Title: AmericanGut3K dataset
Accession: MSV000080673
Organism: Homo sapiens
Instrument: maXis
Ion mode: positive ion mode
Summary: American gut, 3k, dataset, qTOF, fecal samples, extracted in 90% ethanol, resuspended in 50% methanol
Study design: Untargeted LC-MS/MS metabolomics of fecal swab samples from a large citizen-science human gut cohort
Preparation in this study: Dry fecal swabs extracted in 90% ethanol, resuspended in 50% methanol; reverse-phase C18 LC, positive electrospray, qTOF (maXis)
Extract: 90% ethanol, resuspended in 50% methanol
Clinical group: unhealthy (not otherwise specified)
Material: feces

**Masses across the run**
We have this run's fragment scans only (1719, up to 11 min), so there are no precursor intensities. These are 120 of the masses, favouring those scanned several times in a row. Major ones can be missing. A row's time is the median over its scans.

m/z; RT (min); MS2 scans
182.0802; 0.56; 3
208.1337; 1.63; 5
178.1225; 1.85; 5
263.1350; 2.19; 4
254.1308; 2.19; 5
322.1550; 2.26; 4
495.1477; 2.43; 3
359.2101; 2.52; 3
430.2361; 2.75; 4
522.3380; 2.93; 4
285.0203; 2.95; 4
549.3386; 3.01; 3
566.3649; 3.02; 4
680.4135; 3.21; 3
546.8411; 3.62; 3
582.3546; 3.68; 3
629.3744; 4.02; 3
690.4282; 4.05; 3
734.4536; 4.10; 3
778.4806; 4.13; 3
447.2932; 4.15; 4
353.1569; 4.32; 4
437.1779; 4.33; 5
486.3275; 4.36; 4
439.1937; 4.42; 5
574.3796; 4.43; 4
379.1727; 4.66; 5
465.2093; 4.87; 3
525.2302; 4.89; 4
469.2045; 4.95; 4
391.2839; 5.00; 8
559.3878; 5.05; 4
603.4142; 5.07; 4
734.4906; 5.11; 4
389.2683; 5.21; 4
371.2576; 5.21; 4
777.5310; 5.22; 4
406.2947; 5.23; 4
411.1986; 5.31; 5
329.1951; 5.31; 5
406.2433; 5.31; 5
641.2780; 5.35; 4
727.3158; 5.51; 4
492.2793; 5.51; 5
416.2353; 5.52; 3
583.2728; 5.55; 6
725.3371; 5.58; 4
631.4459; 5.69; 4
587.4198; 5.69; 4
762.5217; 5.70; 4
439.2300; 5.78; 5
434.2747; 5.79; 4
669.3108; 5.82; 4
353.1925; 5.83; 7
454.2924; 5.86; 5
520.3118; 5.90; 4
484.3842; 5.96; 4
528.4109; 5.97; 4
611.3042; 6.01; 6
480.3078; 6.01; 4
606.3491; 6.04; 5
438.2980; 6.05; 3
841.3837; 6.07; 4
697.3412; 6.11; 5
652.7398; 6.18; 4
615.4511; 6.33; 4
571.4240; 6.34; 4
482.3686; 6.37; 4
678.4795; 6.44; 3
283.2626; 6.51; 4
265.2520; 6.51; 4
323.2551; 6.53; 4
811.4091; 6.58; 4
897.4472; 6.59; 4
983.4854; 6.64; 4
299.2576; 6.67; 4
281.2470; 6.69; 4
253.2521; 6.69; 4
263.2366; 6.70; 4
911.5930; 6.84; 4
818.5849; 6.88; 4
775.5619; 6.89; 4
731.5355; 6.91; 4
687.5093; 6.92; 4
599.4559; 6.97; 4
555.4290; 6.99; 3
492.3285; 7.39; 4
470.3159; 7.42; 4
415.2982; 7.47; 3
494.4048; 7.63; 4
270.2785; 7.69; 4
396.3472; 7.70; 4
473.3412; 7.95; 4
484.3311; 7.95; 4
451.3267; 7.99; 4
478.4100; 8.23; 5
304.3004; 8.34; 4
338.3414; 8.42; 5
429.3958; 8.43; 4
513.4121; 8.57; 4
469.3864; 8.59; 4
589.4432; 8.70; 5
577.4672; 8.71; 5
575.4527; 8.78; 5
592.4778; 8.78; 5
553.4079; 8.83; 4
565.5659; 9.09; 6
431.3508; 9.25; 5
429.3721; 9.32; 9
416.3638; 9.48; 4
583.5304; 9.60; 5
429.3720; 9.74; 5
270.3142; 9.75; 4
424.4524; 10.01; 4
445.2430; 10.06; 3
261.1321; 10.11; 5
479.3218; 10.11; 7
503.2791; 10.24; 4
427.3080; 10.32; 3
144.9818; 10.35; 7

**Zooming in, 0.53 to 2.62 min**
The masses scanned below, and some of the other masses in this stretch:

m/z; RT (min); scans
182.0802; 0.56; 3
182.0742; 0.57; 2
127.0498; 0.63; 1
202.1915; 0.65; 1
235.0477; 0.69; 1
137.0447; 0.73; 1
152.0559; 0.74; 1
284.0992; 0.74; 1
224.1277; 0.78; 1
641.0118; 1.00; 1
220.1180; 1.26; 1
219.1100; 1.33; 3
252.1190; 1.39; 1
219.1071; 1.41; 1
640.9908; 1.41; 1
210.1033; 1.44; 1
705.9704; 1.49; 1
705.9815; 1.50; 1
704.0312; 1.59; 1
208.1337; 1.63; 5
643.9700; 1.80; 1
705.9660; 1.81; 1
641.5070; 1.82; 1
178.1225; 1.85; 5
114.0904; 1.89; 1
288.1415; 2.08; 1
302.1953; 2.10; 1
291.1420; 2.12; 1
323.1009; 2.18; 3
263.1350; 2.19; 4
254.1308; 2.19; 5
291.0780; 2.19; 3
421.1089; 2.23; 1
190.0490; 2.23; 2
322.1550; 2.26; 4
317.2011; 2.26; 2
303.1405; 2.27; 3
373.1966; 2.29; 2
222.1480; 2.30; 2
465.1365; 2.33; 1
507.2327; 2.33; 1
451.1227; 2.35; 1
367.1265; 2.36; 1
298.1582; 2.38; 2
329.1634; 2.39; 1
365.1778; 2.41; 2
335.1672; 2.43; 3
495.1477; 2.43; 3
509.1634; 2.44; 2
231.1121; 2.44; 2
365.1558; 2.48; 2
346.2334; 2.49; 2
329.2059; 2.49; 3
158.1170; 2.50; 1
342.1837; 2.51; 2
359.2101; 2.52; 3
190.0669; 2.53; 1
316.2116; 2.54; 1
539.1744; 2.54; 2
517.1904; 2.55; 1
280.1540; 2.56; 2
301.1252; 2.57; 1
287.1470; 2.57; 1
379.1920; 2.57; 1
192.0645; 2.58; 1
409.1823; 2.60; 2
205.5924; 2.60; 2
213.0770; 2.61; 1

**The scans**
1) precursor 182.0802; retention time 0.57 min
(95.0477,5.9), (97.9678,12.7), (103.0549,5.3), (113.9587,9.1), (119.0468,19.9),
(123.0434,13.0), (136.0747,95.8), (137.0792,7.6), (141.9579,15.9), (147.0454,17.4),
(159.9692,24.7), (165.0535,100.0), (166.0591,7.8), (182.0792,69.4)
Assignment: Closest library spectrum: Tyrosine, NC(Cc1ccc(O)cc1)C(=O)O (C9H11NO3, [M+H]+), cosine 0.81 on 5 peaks; too weak to name it. Candidate ion formulas, none certain: C9H12NO3+ 0.79. If right, neutral C9H11NO3, [M+H]+. Assuming C9H12NO3+: fragment formulas: 165.0535 C9H9O3+, 136.0747 C8H10NO+, 123.0434 C7H7O2+, 103.0549 C8H7+. Mass differences fit NH3 to 165.0535, CH2O2 to 136.0747.

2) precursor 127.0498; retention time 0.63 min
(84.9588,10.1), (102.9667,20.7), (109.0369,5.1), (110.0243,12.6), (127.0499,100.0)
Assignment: Likely formula C5H6N2O2 ([M+H]+, ion C5H7N2O2+).

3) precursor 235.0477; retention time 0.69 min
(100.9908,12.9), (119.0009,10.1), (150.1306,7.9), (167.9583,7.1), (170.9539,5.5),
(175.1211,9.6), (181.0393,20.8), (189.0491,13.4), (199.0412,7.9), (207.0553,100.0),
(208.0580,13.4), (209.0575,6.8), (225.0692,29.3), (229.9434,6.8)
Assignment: Likely metal adduct ion. A better scan would help confirm this.

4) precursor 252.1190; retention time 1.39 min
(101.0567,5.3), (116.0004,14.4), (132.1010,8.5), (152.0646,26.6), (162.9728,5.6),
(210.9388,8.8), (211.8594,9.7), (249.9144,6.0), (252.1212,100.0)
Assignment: Tentative composition C11H19NNaO4+. This ion alone may not settle the call.

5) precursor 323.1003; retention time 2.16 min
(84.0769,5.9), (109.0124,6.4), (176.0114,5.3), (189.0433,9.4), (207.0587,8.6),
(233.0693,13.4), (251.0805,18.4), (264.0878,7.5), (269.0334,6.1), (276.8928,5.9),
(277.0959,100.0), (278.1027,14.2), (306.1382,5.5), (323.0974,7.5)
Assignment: Likely metal adduct ion.

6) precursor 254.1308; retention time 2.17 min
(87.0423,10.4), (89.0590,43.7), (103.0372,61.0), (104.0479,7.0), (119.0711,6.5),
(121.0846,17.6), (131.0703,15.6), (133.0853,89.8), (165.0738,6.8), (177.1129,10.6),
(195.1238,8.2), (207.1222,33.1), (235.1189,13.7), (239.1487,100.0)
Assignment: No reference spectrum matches. No confident formula.

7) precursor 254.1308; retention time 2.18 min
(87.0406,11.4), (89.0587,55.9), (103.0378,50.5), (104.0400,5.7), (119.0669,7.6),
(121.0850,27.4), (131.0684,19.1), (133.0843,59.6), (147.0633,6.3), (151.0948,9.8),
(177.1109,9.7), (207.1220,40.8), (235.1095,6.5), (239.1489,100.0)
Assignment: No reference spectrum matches. No confident formula.

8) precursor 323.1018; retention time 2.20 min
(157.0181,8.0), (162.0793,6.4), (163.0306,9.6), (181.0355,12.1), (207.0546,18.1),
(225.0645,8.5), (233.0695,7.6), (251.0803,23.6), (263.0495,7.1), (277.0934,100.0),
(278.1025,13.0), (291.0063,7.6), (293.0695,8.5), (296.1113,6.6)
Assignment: Likely metal adduct ion.

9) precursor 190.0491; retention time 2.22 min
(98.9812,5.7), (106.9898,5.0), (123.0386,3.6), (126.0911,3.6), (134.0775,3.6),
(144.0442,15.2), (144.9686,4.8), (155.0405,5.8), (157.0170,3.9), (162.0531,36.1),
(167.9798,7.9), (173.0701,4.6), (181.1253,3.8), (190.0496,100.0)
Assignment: Likely formula C10H7NO3 ([M+H]+, ion C10H8NO3+).

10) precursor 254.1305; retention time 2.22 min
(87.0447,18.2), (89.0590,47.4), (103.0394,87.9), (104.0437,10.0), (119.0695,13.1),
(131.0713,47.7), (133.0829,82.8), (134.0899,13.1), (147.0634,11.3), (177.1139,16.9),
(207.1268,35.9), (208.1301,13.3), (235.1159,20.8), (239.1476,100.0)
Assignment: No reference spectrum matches. No confident formula.

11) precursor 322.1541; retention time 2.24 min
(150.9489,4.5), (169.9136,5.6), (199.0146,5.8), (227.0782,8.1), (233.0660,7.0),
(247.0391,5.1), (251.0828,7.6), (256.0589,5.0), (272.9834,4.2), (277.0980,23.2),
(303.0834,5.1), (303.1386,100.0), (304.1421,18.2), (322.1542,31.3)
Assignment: Tentative composition C19H20N3O2+. A better scan would help confirm this.

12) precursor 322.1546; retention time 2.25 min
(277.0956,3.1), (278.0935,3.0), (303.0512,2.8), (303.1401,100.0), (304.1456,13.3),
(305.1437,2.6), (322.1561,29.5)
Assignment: Tentative composition C19H20N3O2+. A better scan would help confirm this.

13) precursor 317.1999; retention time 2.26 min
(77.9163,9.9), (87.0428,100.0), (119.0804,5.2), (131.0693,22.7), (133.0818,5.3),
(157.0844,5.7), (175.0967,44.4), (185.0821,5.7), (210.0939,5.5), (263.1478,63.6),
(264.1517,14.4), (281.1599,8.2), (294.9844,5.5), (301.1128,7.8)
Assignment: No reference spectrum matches. No confident formula. Fragments with one fitting formula: 119.0804 C4H11N2O2+, 87.0428 C4H7O2+.

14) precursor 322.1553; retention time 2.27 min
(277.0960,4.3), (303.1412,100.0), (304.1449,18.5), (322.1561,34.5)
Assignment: Tentative composition C19H20N3O2+. A better scan would help confirm this.

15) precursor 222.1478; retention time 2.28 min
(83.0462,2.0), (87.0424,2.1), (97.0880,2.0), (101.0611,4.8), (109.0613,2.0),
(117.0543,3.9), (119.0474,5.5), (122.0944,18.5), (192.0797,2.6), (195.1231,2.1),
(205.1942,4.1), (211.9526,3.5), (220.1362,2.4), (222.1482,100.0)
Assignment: Tentative composition C13H20NO2+. A better scan would help confirm this.

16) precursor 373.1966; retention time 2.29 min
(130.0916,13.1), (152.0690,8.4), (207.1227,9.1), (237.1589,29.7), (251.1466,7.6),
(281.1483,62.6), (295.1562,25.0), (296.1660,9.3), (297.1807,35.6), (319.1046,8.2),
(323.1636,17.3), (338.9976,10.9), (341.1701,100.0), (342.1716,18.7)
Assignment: Tentative composition C17H29N2O7+. This ion alone may not settle the call.
Peak formulas, by exact mass: 341.1701: C16H25N2O6+ (loss of CH4O); 297.1807: C15H25N2O4+ (loss of C2H4O3); 281.1483: C14H21N2O4+ (loss of C3H8O3); 237.1589: C13H21N2O2+ (loss of C4H8O5); 207.1227: C9H19O5+ (loss of C8H10N2O2)

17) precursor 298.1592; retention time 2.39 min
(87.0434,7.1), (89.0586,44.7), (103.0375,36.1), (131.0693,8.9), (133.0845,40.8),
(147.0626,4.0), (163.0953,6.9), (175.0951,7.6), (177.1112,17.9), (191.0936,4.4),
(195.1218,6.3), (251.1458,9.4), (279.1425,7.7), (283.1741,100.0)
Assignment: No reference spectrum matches. No confident formula. Fragments with one fitting formula: 89.0586 C4H9O2+, 87.0434 C4H7O2+.

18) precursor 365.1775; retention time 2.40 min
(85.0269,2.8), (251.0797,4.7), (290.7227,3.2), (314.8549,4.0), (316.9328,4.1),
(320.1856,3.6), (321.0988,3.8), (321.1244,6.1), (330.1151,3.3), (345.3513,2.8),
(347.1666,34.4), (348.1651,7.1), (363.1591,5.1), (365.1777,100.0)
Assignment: Tentatively Cc1ccc(C2C=C(c3ccc(F)cc3)Nc3nc(CCCO)nn32)cc1 (C21H21FN4O, [M+H]+). A better scan would help confirm this.
Peak formulas, by exact mass: 365.1777: precursor; 347.1666: C21H20FN4+ (loss of H2O); 321.1244: C19H16FN3O+•
Possible structures for C21H21FN4O [M+H]+ (probability): Cc1ccc(C2C=C(c3ccc(F)cc3)Nc3nc(CCCO)nn32)cc1 0.52; none of these 0.48

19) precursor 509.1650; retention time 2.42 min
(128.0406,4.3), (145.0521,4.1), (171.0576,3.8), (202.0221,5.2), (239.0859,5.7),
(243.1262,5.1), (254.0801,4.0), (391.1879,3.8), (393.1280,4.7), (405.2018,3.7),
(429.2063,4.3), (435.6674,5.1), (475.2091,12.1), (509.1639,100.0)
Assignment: Tentative composition C22H30NaO12+. A better scan would help confirm this.

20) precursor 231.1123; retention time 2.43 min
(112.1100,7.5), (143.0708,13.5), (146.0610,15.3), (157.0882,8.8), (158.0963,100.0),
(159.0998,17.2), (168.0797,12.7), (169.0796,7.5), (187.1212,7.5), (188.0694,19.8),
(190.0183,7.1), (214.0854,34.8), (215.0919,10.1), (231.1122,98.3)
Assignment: [M+H]+ of C13H14N2O2, probably Tetrahydroharman-3-carboxylic acid, CC1NC(C(=O)O)Cc2c1[nH]c1ccccc21. Likely class: Harmala alkaloids.
Peak formulas, by exact mass: 231.1122: precursor; 214.0854: C13H12NO2+ (loss of NH3); 188.0694: C11H10NO2+ (loss of C2H5N); 168.0797: C12H10N+ (loss of CH5NO2); 158.0963: C11H12N+ (loss of C2H3NO2)
Possible structures for C13H14N2O2 [M+H]+ (probability): Tetrahydroharman-3-carboxylic acid, CC1NC(C(=O)O)Cc2c1[nH]c1ccccc21 0.72; none of these 0.28

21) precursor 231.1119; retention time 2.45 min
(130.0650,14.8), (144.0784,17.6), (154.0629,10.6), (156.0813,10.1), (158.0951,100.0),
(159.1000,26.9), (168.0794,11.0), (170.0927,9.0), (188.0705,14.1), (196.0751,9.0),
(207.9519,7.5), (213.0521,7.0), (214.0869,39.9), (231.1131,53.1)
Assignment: [M+H]+ of C13H14N2O2, probably Tetrahydroharman-3-carboxylic acid, CC1NC(C(=O)O)Cc2c1[nH]c1ccccc21. Likely class: Harmala alkaloids.
Peak formulas, by exact mass: 231.1131: precursor; 214.0869: C13H12NO2+ (loss of NH3); 196.0751: C13H10NO+ (loss of H2O + NH3); 188.0705: C11H10NO2+ (loss of C2H5N); 168.0794: C12H10N+ (loss of CH5NO2); 158.0951: C11H12N+ (loss of C2H3NO2); 156.0813: C11H10N+ (loss of C2H5NO2); 130.0650: C9H8N+ indolylmethyl (quinolinium)
Possible structures for C13H14N2O2 [M+H]+ (probability): Tetrahydroharman-3-carboxylic acid, CC1NC(C(=O)O)Cc2c1[nH]c1ccccc21 0.70; none of these 0.30

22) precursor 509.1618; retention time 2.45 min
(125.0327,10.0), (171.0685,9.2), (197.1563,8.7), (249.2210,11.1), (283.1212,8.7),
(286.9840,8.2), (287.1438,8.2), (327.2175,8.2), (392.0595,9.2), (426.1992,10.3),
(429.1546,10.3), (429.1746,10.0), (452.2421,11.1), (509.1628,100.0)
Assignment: Tentative composition C22H30NaO12+. A better scan would help confirm this.

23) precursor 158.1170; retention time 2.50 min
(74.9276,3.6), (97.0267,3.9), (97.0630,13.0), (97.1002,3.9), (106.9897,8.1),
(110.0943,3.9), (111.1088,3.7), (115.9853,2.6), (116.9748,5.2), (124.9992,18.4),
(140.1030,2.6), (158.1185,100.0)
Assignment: Tentative composition C8H16NO2+. A better scan would help confirm this.

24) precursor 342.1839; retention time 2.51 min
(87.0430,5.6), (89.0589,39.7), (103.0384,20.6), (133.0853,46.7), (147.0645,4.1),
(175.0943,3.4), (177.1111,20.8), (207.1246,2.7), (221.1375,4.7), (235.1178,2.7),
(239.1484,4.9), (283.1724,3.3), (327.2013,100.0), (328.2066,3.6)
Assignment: Likely magnesium adduct ion: MgC18H28N3S+.

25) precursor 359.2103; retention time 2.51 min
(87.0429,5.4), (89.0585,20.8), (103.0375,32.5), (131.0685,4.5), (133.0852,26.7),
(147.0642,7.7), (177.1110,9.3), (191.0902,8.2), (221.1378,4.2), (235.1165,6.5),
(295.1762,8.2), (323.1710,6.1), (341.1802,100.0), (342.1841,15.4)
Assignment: Likely magnesium adduct ion: MgC17H35O4S+.

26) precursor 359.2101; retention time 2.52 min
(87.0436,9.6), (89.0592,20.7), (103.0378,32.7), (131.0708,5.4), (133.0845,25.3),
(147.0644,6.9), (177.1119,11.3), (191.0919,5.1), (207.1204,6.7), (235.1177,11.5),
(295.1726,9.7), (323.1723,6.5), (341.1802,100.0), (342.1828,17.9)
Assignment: Likely magnesium adduct ion: MgC17H35O4S+.

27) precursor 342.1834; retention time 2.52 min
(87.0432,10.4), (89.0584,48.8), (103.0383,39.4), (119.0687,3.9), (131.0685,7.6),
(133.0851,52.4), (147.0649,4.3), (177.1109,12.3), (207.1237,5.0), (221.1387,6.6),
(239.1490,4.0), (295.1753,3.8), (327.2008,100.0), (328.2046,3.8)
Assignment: Likely magnesium adduct ion: MgC18H28N3S+.

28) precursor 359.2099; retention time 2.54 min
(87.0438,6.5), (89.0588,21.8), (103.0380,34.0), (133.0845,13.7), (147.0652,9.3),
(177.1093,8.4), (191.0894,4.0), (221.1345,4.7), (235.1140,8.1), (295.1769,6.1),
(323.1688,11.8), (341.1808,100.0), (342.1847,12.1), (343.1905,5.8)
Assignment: Likely magnesium adduct ion: MgC17H35O4S+.

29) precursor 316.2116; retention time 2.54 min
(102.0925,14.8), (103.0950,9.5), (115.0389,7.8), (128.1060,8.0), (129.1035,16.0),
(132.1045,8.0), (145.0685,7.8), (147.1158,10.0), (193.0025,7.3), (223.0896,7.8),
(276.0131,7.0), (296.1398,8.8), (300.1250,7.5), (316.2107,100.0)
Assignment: The ion is C16H30NO5+. A better scan would help confirm this.

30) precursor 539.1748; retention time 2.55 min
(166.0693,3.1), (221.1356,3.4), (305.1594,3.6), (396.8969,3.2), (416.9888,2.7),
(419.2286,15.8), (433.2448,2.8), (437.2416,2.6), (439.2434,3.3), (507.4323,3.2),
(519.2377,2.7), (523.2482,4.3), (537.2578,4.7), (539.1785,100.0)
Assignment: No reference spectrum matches. No confident formula.

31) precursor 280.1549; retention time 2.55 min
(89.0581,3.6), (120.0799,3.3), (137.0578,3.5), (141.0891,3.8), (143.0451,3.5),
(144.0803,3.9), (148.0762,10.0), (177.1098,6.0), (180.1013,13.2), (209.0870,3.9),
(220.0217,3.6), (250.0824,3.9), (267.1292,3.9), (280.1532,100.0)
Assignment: Tentative composition C15H22NO4+.

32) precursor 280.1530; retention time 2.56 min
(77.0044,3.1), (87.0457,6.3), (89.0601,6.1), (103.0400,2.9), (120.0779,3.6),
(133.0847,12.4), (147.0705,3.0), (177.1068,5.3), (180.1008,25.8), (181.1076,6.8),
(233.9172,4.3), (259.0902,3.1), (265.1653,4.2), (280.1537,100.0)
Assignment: Tentative composition C15H22NO4+. A better scan would help confirm this.
Peak formulas, by exact mass: 280.1537: precursor; 180.1008: C10H14NO2+ (loss of C5H8O2)

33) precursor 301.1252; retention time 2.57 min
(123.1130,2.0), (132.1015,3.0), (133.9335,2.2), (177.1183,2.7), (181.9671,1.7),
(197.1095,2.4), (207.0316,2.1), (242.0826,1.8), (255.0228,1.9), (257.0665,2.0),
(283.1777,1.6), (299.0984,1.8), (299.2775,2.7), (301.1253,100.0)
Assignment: Tentative composition C12H22NaO7+. This ion alone may not settle the call.

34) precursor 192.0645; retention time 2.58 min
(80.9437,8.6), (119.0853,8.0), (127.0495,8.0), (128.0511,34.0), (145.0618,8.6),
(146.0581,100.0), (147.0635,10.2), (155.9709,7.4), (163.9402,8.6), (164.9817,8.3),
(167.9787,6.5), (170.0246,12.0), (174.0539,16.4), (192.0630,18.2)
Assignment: The ion is C10H10NO3+. A better scan would help confirm this.

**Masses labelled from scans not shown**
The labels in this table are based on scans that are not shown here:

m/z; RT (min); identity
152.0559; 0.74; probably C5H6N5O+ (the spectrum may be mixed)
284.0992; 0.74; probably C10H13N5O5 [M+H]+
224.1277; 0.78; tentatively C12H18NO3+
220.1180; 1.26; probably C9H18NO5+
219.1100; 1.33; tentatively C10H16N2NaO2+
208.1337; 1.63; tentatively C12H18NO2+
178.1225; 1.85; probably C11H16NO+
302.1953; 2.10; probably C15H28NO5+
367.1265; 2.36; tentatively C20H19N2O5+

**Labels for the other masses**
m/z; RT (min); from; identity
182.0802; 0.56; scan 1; unassigned
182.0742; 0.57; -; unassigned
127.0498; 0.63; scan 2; probably C5H6N2O2 [M+H]+
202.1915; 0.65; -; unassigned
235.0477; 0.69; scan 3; probably a metal adduct ion
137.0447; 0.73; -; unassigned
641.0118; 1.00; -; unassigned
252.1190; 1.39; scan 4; tentatively C11H19NNaO4+
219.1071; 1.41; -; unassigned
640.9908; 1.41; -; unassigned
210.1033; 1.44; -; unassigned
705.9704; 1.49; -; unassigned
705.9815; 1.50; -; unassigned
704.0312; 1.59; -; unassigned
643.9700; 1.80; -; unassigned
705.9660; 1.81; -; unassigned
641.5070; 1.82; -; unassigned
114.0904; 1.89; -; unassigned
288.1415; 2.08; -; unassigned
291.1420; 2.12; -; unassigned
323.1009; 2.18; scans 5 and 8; probably a metal adduct ion
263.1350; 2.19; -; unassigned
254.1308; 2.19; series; likely an ethoxylated polymer, one of a series with steps of C2H4O
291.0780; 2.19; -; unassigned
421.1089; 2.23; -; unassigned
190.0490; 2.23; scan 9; probably C10H7NO3 [M+H]+
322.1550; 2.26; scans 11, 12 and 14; tentatively C19H20N3O2+
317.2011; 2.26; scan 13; unassigned
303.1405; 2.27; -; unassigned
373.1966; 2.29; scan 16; tentatively C17H29N2O7+
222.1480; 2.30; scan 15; tentatively C13H20NO2+
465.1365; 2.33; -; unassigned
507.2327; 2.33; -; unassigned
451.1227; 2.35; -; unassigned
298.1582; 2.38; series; likely an ethoxylated polymer, one of a series with steps of C2H4O
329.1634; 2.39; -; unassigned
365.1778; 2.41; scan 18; tentatively Cc1ccc(C2C=C(c3ccc(F)cc3)Nc3nc(CCCO)nn32)cc1, C21H21FN4O [M+H]+
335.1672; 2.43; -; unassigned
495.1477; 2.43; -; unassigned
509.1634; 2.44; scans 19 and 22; tentatively C22H30NaO12+
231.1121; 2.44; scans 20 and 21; likely Tetrahydroharman-3-carboxylic acid, C13H14N2O2 [M+H]+
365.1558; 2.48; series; likely an ethoxylated polymer, one of a series with steps of C2H4O
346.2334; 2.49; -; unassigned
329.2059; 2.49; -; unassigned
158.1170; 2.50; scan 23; tentatively C8H16NO2+
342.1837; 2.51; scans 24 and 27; probably a magnesium adduct ion, in a PEG-type series, so probably a contaminant
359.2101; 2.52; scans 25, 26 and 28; probably a magnesium adduct ion
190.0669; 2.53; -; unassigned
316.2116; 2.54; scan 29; probably C16H30NO5+
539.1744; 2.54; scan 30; unassigned
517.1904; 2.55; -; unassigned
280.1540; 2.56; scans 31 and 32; tentatively C15H22NO4+
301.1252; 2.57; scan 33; tentatively C12H22NaO7+
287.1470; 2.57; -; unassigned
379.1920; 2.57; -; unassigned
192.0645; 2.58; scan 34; probably C10H10NO3+
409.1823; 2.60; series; likely an ethoxylated polymer, one of a series with steps of C2H4O
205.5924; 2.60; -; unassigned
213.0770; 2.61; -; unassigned